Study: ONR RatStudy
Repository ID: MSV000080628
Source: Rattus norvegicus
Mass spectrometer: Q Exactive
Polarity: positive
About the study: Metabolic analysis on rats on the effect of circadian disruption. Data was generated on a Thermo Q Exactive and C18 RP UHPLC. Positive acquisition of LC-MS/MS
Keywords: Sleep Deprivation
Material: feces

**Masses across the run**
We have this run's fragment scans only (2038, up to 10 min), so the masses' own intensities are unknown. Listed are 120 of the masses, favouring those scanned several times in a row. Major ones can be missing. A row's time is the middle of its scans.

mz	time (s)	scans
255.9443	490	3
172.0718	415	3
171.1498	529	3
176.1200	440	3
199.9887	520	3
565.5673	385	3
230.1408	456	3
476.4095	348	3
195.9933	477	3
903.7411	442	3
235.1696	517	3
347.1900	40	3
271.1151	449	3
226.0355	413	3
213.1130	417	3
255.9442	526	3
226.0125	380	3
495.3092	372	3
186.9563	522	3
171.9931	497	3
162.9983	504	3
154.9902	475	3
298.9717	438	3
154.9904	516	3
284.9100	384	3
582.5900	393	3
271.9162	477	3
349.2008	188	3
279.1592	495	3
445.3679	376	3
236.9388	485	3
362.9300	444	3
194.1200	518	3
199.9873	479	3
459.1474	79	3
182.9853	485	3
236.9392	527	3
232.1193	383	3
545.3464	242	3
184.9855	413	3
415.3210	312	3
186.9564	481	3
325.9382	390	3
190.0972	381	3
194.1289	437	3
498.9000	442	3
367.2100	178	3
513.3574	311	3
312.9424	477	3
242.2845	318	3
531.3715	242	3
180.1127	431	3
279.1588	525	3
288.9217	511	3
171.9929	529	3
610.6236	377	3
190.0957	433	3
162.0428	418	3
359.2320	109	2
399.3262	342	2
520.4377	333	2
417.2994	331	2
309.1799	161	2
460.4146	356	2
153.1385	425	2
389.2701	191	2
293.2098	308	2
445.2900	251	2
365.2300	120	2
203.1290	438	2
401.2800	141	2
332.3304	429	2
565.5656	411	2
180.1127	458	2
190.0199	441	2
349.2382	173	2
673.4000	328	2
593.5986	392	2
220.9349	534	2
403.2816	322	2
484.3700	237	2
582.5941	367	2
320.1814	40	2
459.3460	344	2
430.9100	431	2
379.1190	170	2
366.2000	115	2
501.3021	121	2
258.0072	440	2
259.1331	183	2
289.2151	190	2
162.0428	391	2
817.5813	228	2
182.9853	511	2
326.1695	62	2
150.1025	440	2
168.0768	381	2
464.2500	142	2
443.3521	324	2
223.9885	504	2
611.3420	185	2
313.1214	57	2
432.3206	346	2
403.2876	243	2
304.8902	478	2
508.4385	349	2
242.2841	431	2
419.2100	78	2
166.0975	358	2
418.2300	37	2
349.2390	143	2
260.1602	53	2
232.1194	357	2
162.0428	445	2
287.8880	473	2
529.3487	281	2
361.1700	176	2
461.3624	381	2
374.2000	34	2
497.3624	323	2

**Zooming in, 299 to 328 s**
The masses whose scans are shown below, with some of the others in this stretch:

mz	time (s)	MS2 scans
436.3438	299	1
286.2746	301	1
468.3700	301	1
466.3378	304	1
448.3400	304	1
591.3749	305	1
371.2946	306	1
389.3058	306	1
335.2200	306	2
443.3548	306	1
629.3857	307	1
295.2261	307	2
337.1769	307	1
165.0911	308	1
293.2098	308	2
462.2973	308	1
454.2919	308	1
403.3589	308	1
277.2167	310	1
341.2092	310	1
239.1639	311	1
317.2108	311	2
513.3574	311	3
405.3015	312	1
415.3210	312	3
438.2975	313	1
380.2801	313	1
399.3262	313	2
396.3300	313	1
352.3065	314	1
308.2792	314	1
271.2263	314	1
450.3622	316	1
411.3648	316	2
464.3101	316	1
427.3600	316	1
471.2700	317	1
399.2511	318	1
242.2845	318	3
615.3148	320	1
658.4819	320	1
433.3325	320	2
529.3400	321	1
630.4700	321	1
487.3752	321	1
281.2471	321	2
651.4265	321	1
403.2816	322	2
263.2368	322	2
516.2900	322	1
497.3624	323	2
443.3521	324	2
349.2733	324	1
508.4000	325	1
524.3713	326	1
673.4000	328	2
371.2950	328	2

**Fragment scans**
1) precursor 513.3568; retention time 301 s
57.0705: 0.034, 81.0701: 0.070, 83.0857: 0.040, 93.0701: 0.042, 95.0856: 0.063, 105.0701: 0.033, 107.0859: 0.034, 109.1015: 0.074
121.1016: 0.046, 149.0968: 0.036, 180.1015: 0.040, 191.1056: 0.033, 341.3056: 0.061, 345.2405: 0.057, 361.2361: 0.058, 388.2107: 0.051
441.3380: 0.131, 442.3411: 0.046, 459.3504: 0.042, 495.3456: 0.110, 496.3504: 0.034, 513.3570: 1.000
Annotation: Best ion formula, uncertain: C32H49O5+. This scan alone may not settle the call. (p = 0.79).
Fragment ions: 513.3570 C32H49O5+ precursor; 495.3456 C32H47O4+ (loss of H2O); 441.3380 C29H45O3+ (loss of C3H4O2); 361.2361 C22H33O4+; 341.3056 C21H41O3+; 149.0968 C10H13O+; 121.1016 C9H13+; 109.1015 C8H13+; 107.0859 C8H11+; 105.0701 C8H9+; 95.0856 C7H11+; 93.0701 C7H9+; 83.0857 C6H11+; 81.0701 C6H9+; 57.0705 C4H9+
Possible structures for C32H48O5 [M+H]+ (probability): AKBA, CC(=O)OC1CCC2(C)C(CCC3(C)C2C(=O)C=C2C4C(C)C(C)CCC4(C)CCC23C)C1(C)C(=O)O (0.25); other (0.75)

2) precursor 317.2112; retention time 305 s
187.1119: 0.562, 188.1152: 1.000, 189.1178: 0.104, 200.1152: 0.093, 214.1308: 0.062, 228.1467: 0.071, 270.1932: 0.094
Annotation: The ion is C20H29O3+.

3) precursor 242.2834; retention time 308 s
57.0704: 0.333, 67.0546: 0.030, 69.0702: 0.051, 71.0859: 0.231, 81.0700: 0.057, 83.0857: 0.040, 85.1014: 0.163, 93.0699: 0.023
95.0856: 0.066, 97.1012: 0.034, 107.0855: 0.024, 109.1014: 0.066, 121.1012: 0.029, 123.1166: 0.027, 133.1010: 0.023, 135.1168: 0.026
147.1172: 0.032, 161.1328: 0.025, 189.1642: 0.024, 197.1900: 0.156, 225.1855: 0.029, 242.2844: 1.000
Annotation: Best ion formula, uncertain: C16H36N+. (p = 0.84). Likely class: Organonitrogen compounds.
Fragment ions: 242.2844 C16H36N+ precursor; 97.1012 C7H13+; 85.1014 C6H13+; 83.0857 C6H11+; 71.0859 C5H11+; 69.0702 C5H9+; 57.0704 C4H9+

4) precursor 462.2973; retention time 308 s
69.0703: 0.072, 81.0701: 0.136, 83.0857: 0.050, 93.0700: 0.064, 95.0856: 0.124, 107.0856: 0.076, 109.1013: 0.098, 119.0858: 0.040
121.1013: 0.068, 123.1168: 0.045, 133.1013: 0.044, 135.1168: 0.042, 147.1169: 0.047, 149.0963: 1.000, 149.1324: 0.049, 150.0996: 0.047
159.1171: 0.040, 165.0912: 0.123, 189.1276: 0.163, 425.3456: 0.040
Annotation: By mass alone: 121.1013 C9H13+, 109.1013 C8H13+, 107.0856 C8H11+, 95.0856 C7H11+, 93.0700 C7H9+, 81.0701 C6H9+, 69.0703 C5H9+. Formula candidates: C23H45NO6P+ 0.40; C25H40N3O5+ 0.10. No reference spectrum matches.

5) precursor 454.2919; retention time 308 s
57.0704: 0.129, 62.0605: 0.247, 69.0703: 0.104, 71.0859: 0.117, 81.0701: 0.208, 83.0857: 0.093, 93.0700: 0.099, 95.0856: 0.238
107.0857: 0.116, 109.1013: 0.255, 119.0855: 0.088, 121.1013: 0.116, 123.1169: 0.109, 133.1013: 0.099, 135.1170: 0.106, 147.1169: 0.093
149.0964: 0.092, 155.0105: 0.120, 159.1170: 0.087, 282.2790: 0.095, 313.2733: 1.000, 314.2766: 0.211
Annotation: Lipid: LPE 16:0 (C21H44NO7P, [M+H]+). Branching and the place of the chain on the backbone are not determined.
Fragment ions: 313.2733 C19H37O3+; 282.2790 C18H36NO+; 159.1170 C12H15+; 155.0105 C3H8O5P+; 149.0964 C10H13O+; 147.1169 C11H15+; 135.1170 C10H15+; 133.1013 C10H13+; 123.1169 C9H15+; 121.1013 C9H13+; 119.0855 C9H11+; 109.1013 C8H13+; 107.0857 C8H11+; 95.0856 C7H11+; 93.0700 C7H9+; 83.0857 C6H11+; 81.0701 C6H9+; 71.0859 C5H11+; 69.0703 C5H9+; 62.0605 C2H8NO+; 57.0704 C4H9+

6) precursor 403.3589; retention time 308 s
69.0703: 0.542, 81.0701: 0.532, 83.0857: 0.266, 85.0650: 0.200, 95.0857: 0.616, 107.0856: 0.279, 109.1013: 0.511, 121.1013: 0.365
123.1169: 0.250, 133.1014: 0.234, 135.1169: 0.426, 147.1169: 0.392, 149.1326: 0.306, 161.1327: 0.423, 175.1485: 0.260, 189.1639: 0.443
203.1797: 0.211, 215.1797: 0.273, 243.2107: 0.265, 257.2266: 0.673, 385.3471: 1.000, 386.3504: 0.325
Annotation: The ion is C27H47O2+. (p = 1.00). Likely class: Steroids and steroid derivatives.
Fragment ions: 385.3471 C27H45O+ (loss of H2O); 257.2266 C19H29+; 243.2107 C18H27+; 215.1797 C16H23+; 203.1797 C15H23+; 189.1639 C14H21+; 175.1485 C13H19+; 161.1327 C12H17+; 149.1326 C11H17+; 147.1169 C11H15+; 135.1169 C10H15+; 133.1014 C10H13+; 123.1169 C9H15+; 121.1013 C9H13+; 109.1013 C8H13+; 107.0856 C8H11+; 95.0857 C7H11+; 85.0650 C5H9O+; 83.0857 C6H11+; 81.0701 C6H9+; 69.0703 C5H9+

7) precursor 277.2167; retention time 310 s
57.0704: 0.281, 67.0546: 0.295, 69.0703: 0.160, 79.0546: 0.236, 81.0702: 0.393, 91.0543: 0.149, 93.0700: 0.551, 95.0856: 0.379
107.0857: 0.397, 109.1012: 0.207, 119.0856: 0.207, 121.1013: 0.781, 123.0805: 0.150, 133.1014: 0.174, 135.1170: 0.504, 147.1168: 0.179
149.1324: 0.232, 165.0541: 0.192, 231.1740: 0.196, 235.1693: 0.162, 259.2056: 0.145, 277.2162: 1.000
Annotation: The ion is C18H29O2+. (p = 1.00).
Fragment ions: 277.2162 C18H29O2+ precursor; 259.2056 C18H27O+ (loss of H2O); 235.1693 C15H23O2+ (loss of C3H6); 231.1740 C16H23O+ (loss of C2H6O); 149.1324 C11H17+; 147.1168 C11H15+; 135.1170 C10H15+; 133.1014 C10H13+; 123.0805 C8H11O+; 121.1013 C9H13+; 119.0856 C9H11+; 109.1012 C8H13+; 107.0857 C8H11+; 95.0856 C7H11+; 93.0700 C7H9+; 91.0543 C7H7+; 81.0702 C6H9+; 79.0546 C6H7+; 69.0703 C5H9+; 67.0546 C5H7+; 57.0704 C4H9+

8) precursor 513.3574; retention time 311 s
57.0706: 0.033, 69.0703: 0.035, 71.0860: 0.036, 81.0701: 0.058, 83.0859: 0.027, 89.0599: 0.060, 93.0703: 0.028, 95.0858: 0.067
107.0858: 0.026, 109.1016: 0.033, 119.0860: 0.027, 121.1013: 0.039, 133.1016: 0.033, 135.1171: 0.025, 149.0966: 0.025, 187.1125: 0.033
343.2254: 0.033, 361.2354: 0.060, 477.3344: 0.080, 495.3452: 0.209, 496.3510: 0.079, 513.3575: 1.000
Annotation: Best ion formula, uncertain: C32H49O5+. This scan alone may not settle the call. (p = 0.63).
Fragment ions: 513.3575 C32H49O5+ precursor; 495.3452 C32H47O4+ (loss of H2O); 477.3344 C32H45O3+ (loss of 2 H2O); 343.2254 C22H31O3+; 187.1125 C13H15O+; 149.0966 C10H13O+; 135.1171 C10H15+; 133.1016 C10H13+; 121.1013 C9H13+; 119.0860 C9H11+; 109.1016 C8H13+; 107.0858 C8H11+; 95.0858 C7H11+; 93.0703 C7H9+; 83.0859 C6H11+; 81.0701 C6H9+; 71.0860 C5H11+; 69.0703 C5H9+; 57.0706 C4H9+
Possible structures for C32H48O5 [M+H]+ (probability): AKBA, CC(=O)OC1CCC2(C)C(CCC3(C)C2C(=O)C=C2C4C(C)C(C)CCC4(C)CCC23C)C1(C)C(=O)O (0.18); other (0.82)

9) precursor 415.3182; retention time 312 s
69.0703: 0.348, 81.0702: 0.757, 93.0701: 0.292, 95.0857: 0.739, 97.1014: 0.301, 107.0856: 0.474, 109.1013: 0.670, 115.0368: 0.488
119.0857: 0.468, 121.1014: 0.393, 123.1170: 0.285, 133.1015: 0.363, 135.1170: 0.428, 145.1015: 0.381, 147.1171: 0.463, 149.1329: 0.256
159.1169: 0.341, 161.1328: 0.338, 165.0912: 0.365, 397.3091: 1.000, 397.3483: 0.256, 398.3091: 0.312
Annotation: Level 3: related to the [M+H-H2O]+ ion of cholestan-6-oxo-3,5-diol (LMST01010126), CC(C)CCCC(C)C1CCC2C3CC(=O)C4(O)CC(O)CCC4(C)C3CCC12C, with +O -H2 (+13.9793 Da). 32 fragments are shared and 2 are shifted. Ion formula C27H43O3+. The formula is firmer than the structure.
Fragment ions: 397.3091 C27H41O2+ (loss of H2O); 161.1328 C12H17+; 159.1169 C12H15+; 149.1329 C11H17+; 147.1171 C11H15+; 145.1015 C11H13+; 135.1170 C10H15+; 133.1015 C10H13+; 123.1170 C9H15+; 121.1014 C9H13+; 119.0857 C9H11+; 109.1013 C8H13+; 107.0856 C8H11+; 97.1014 C7H13+; 95.0857 C7H11+; 93.0701 C7H9+; 81.0702 C6H9+; 69.0703 C5H9+

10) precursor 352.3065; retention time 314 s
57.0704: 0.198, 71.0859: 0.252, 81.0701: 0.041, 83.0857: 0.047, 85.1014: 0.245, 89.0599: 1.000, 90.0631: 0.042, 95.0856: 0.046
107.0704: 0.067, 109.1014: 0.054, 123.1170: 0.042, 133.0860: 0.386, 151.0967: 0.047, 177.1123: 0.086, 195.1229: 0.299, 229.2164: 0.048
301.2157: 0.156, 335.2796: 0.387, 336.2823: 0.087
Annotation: Likely formula C18H38O5 ([M+NH4]+, ion C18H42NO5+). (p = 0.94). Likely class: Organooxygen compounds.
Fragment ions: 335.2796 C18H39O5+ (loss of NH3); 195.1229 C8H19O5+; 151.0967 C6H15O4+; 123.1170 C9H15+; 109.1014 C8H13+; 107.0704 C4H11O3+; 95.0856 C7H11+; 85.1014 C6H13+; 83.0857 C6H11+; 81.0701 C6H9+; 71.0859 C5H11+; 57.0704 C4H9+
Possible structures for C18H38O5 [M+NH4]+ (probability): 2-[2-[2-(2-decoxyethoxy)ethoxy]ethoxy]ethanol, CCCCCCCCCCOCCOCCOCCOCCO (0.37); 2-[2-[2-[2-(8-methylnonoxy)ethoxy]ethoxy]ethoxy]ethanol, CC(C)CCCCCCCOCCOCCOCCOCCO (0.05); other (0.58)

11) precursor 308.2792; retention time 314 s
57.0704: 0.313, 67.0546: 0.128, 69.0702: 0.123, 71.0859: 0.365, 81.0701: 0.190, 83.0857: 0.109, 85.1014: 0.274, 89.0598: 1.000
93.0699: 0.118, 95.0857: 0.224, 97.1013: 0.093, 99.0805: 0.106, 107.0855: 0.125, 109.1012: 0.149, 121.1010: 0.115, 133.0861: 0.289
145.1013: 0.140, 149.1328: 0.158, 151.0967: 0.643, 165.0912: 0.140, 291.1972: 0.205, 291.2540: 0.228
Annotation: Likely formula C16H34O4 ([M+NH4]+, ion C16H38NO4+). (p = 0.94). Likely class: Organooxygen compounds.
Fragment ions: 291.2540 C16H35O4+ (loss of NH3); 151.0967 C6H15O4+; 149.1328 C11H17+; 121.1010 C9H13+; 109.1012 C8H13+; 107.0855 C8H11+; 99.0805 C6H11O+; 97.1013 C7H13+; 95.0857 C7H11+; 93.0699 C7H9+; 85.1014 C6H13+; 83.0857 C6H11+; 81.0701 C6H9+; 71.0859 C5H11+; 69.0702 C5H9+; 67.0546 C5H7+; 57.0704 C4H9+
Possible structures for C16H34O4 [M+NH4]+ (probability): 2-[2-(2-decoxyethoxy)ethoxy]ethanol, CCCCCCCCCCOCCOCCOCCO (0.32); 2-[2-[2-(7-methylnonoxy)ethoxy]ethoxy]ethanol, CCC(C)CCCCCCOCCOCCOCCO (0.06); 2-[2-[2-(8-methylnonoxy)ethoxy]ethoxy]ethanol, CC(C)CCCCCCCOCCOCCOCCO (0.05); 2-[2-[2-(3-methylnonoxy)ethoxy]ethoxy]ethanol, CCCCCCC(C)CCOCCOCCOCCO (0.04); 2-[2-[2-(2-methylnonoxy)ethoxy]ethoxy]ethanol, CCCCCCCC(C)COCCOCCOCCO (0.03); other (0.50)

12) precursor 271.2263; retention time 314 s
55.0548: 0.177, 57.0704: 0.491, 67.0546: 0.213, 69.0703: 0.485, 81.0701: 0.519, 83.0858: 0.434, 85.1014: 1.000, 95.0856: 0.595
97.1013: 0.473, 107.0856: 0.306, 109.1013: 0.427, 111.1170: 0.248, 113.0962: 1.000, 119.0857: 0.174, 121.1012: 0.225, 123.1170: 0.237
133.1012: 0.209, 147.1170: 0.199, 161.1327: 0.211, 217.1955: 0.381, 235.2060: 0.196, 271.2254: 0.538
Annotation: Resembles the [M+H-H2O]+ spectrum of FA 18:1;O2 (m/z 297.2424); the precursor differs by -C2H2. (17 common, 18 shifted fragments) That gives C16H31O3+. Treat the relationship as a lead only.
Fragment ions: 271.2254 C16H31O3+ precursor; 235.2060 C16H27O+ (loss of 2 H2O); 217.1955 C16H25+ (loss of 3 H2O); 147.1170 C11H15+; 133.1012 C10H13+; 123.1170 C9H15+; 121.1012 C9H13+; 119.0857 C9H11+; 113.0962 C7H13O+; 111.1170 C8H15+; 109.1013 C8H13+; 107.0856 C8H11+; 97.1013 C7H13+; 95.0856 C7H11+; 85.1014 C6H13+; 83.0858 C6H11+; 81.0701 C6H9+; 69.0703 C5H9+; 67.0546 C5H7+; 57.0704 C4H9+; 55.0548 C4H7+

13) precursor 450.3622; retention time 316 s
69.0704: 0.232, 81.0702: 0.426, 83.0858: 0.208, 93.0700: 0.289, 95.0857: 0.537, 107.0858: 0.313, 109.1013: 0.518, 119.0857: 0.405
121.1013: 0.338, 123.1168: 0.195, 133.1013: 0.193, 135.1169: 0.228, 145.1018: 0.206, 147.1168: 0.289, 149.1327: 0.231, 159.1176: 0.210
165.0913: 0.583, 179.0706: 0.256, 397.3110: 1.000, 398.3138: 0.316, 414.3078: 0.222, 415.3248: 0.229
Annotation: Precursor loses H2O + NH3 to 415.3248. By mass alone: 159.1176 C12H15+, 149.1327 C11H17+, 147.1168 C11H15+, 145.1018 C11H13+, 135.1169 C10H15+, 133.1013 C10H13+, 123.1168 C9H15+, 121.1013 C9H13+, 119.0857 C9H11+, 109.1013 C8H13+, 107.0858 C8H11+, 95.0857 C7H11+, 93.0700 C7H9+, 83.0858 C6H11+, 81.0702 C6H9+, 69.0704 C5H9+. No confident formula. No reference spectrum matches.

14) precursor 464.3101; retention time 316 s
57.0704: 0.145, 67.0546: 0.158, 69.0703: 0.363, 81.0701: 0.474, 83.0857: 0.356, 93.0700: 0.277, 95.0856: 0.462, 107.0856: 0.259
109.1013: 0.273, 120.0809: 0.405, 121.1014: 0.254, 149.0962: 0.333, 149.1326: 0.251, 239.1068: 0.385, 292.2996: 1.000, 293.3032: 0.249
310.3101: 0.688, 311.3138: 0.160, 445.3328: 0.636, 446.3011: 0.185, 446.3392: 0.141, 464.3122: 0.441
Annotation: Precursor loses H2O to 446.3011. By mass alone: 149.1326 C11H17+, 121.1014 C9H13+, 120.0809 C8H10N+, 109.1013 C8H13+, 107.0856 C8H11+, 95.0856 C7H11+, 93.0700 C7H9+, 83.0857 C6H11+, 81.0701 C6H9+, 69.0703 C5H9+, 67.0546 C5H7+, 57.0704 C4H9+. No confident formula. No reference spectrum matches.

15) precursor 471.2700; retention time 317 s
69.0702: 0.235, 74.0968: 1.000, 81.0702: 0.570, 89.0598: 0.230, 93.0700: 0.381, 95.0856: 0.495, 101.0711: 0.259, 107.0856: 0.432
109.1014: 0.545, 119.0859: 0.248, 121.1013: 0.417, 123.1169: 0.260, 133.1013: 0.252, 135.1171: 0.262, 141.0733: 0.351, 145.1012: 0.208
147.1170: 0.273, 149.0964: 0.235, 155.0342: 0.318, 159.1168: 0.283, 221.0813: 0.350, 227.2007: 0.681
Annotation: Best ion formula, uncertain: C21H44O9P+. (p = 0.87). Likely class: Glycerophospholipids. This scan alone may not settle the call.
Fragment ions: 227.2007 C14H27O2+; 221.0813 C12H13O4+; 159.1168 C12H15+; 155.0342 C7H7O4+; 149.0964 C10H13O+; 147.1170 C11H15+; 145.1012 C11H13+; 135.1171 C10H15+; 133.1013 C10H13+; 123.1169 C9H15+; 121.1013 C9H13+; 119.0859 C9H11+; 109.1014 C8H13+; 107.0856 C8H11+; 95.0856 C7H11+; 93.0700 C7H9+; 89.0598 C4H9O2+; 81.0702 C6H9+; 69.0702 C5H9+

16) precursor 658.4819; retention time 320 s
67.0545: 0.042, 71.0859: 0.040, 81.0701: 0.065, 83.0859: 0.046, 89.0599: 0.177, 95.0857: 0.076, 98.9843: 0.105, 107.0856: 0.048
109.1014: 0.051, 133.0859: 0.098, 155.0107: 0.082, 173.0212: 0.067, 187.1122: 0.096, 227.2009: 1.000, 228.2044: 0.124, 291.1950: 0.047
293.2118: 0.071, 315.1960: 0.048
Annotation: By mass alone: 109.1014 C8H13+, 95.0857 C7H11+, 89.0599 C4H9O2+, 81.0701 C6H9+. Formula candidates: C36H69NO7P+ 0.40. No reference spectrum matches.

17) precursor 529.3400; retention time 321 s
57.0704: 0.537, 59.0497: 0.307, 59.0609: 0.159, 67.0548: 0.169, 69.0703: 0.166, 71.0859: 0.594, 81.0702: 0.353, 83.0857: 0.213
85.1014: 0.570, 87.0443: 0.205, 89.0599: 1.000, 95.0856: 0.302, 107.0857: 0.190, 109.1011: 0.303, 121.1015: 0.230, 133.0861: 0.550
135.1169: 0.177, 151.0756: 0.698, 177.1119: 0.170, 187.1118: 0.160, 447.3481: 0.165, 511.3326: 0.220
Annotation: By mass alone: 135.1169 C10H15+, 121.1015 C9H13+, 109.1011 C8H13+, 107.0857 C8H11+, 95.0856 C7H11+, 89.0599 C4H9O2+, 87.0443 C4H7O2+, 85.1014 C6H13+, 83.0857 C6H11+, 81.0702 C6H9+, 71.0859 C5H11+, 69.0703 C5H9+, 67.0548 C5H7+, 59.0609 C2H7N2+, 59.0497 C3H7O+, 57.0704 C4H9+. Formula candidates: C27H50N2O6P+ 0.13. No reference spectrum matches.

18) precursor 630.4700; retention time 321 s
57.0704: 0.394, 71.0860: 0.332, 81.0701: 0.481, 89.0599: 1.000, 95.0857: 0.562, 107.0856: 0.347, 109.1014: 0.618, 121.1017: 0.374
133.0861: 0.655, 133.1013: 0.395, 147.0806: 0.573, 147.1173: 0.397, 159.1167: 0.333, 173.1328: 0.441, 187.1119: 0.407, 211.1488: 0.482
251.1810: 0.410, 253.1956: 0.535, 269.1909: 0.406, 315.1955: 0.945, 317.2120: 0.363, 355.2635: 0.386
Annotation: By mass alone: 173.1328 C13H17+, 159.1167 C12H15+, 147.1173 C11H15+, 133.1013 C10H13+, 121.1017 C9H13+, 109.1014 C8H13+, 107.0856 C8H11+, 95.0857 C7H11+, 89.0599 C4H9O2+, 81.0701 C6H9+, 71.0860 C5H11+, 57.0704 C4H9+. No confident formula. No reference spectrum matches.

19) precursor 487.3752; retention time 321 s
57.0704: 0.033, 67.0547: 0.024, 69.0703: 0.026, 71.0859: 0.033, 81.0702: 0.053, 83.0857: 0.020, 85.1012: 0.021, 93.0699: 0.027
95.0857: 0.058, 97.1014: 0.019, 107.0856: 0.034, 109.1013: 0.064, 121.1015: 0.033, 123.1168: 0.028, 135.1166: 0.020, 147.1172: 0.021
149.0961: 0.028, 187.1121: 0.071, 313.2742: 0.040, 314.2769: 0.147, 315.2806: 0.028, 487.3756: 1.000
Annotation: Best ion formula, uncertain: C31H51O4+. This scan alone may not settle the call. (p = 0.72).
Fragment ions: 487.3756 C31H51O4+ precursor; 313.2742 C19H37O3+; 187.1121 C13H15O+; 149.0961 C10H13O+; 147.1172 C11H15+; 135.1166 C10H15+; 123.1168 C9H15+; 121.1015 C9H13+; 109.1013 C8H13+; 107.0856 C8H11+; 97.1014 C7H13+; 95.0857 C7H11+; 93.0699 C7H9+; 85.1012 C6H13+; 83.0857 C6H11+; 81.0702 C6H9+; 71.0859 C5H11+; 69.0703 C5H9+; 67.0547 C5H7+; 57.0704 C4H9+

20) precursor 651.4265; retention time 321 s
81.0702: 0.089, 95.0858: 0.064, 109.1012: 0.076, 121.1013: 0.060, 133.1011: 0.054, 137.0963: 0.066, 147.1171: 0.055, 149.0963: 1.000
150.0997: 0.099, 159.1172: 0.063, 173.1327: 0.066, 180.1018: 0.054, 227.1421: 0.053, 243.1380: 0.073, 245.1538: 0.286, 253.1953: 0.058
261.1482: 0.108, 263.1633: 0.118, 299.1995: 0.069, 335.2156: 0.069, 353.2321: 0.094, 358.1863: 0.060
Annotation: Best ion formula, uncertain: C40H59O7+. This ion alone may not settle the call. (p = 0.53).
Fragment ions: 353.2321 C20H33O5+; 299.1995 C20H27O2+; 263.1633 C16H23O3+; 261.1482 C16H21O3+; 253.1953 C19H25+; 245.1538 C16H21O2+; 243.1380 C16H19O2+; 227.1421 C16H19O+; 173.1327 C13H17+; 159.1172 C12H15+; 149.0963 C10H13O+; 147.1171 C11H15+; 137.0963 C9H13O+; 133.1011 C10H13+; 121.1013 C9H13+; 109.1012 C8H13+; 95.0858 C7H11+; 81.0702 C6H9+

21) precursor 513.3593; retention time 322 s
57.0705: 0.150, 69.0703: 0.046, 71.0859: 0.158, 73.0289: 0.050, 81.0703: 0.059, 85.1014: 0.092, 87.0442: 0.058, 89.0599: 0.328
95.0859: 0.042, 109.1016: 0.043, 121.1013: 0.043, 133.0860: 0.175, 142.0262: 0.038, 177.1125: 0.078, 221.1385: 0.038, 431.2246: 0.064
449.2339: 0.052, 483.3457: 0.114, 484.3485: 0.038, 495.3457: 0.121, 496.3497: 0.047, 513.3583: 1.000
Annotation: Best ion formula, uncertain: C32H49O5+. This scan alone may not settle the call. (p = 0.62).
Fragment ions: 513.3583 C32H49O5+ precursor; 495.3457 C32H47O4+ (loss of H2O); 483.3457 C31H47O4+ (loss of CH2O); 142.0262 C6H6O4+•; 121.1013 C9H13+; 109.1016 C8H13+; 95.0859 C7H11+; 87.0442 C4H7O2+; 85.1014 C6H13+; 81.0703 C6H9+; 73.0289 C3H5O2+; 71.0859 C5H11+; 69.0703 C5H9+; 57.0705 C4H9+

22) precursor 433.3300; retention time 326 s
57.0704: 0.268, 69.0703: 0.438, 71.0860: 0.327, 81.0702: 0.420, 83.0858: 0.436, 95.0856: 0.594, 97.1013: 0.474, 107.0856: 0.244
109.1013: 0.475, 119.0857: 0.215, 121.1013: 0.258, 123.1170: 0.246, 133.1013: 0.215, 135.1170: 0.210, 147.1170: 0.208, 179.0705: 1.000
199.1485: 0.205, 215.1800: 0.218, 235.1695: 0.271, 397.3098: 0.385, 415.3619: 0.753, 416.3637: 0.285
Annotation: The ion is C27H45O4+. This scan alone may not settle the call. (p = 0.94).
Fragment ions: 397.3098 C27H41O2+ (loss of 2 H2O); 235.1695 C15H23O2+; 215.1800 C16H23+; 199.1485 C15H19+; 179.0705 C10H11O3+; 147.1170 C11H15+; 135.1170 C10H15+; 133.1013 C10H13+; 123.1170 C9H15+; 121.1013 C9H13+; 119.0857 C9H11+; 109.1013 C8H13+; 107.0856 C8H11+; 97.1013 C7H13+; 95.0856 C7H11+; 83.0858 C6H11+; 81.0702 C6H9+; 71.0860 C5H11+; 69.0703 C5H9+; 57.0704 C4H9+

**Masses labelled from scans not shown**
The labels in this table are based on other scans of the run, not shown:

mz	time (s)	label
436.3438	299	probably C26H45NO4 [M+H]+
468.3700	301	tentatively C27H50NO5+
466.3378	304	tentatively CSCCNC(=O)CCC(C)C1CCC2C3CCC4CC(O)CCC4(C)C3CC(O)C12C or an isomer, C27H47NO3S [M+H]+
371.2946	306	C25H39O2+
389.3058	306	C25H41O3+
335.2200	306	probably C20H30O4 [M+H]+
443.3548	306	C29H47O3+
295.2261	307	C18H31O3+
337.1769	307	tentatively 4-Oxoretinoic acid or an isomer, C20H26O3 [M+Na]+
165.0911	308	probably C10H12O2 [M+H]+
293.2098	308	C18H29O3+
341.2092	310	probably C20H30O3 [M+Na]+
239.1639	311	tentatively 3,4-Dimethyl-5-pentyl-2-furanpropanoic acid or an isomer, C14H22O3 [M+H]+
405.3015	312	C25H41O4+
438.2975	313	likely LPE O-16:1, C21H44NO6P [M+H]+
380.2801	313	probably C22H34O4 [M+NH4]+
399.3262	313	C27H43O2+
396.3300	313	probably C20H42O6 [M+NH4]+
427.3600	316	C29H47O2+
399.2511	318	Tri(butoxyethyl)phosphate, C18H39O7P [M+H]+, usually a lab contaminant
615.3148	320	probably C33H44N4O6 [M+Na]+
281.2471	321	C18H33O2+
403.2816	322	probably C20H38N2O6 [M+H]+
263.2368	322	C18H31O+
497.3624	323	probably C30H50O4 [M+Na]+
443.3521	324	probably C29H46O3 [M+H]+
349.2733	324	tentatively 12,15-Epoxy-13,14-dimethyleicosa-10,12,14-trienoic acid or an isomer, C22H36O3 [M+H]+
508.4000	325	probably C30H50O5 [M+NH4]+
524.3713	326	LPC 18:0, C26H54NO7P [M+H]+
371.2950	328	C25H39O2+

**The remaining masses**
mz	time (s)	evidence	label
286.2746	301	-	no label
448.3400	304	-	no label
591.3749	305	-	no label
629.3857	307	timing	probably [2M+H]+ of the molecule that gives 337.1769 (tentatively 4-Oxoretinoic acid or an isomer)
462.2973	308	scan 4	no label
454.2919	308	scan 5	LPE 16:0, C21H44NO7P [M+H]+
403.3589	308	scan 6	C27H47O2+
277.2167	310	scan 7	C18H29O2+
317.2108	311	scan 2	probably C20H29O3+
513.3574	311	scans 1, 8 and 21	tentatively C32H49O5+
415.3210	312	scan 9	C27H43O3+
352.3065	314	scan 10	probably C18H38O5 [M+NH4]+
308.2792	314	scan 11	probably C16H34O4 [M+NH4]+
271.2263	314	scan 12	C16H31O3+
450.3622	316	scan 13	no label
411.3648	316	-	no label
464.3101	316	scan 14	no label
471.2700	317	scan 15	tentatively C21H44O9P+
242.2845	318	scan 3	tentatively C16H36N+
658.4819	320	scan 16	no label
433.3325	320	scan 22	probably C27H45O4+
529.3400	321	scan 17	no label
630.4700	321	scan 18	no label
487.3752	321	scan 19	tentatively C31H51O4+
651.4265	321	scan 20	tentatively C40H59O7+
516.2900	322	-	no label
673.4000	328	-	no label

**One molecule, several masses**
- At 307 s, 2 masses probably come from one molecule, tentatively 4-Oxoretinoic acid or an isomer (C20H26O3): 337.1769 [M+Na]+ and 629.3857 [2M+H]+.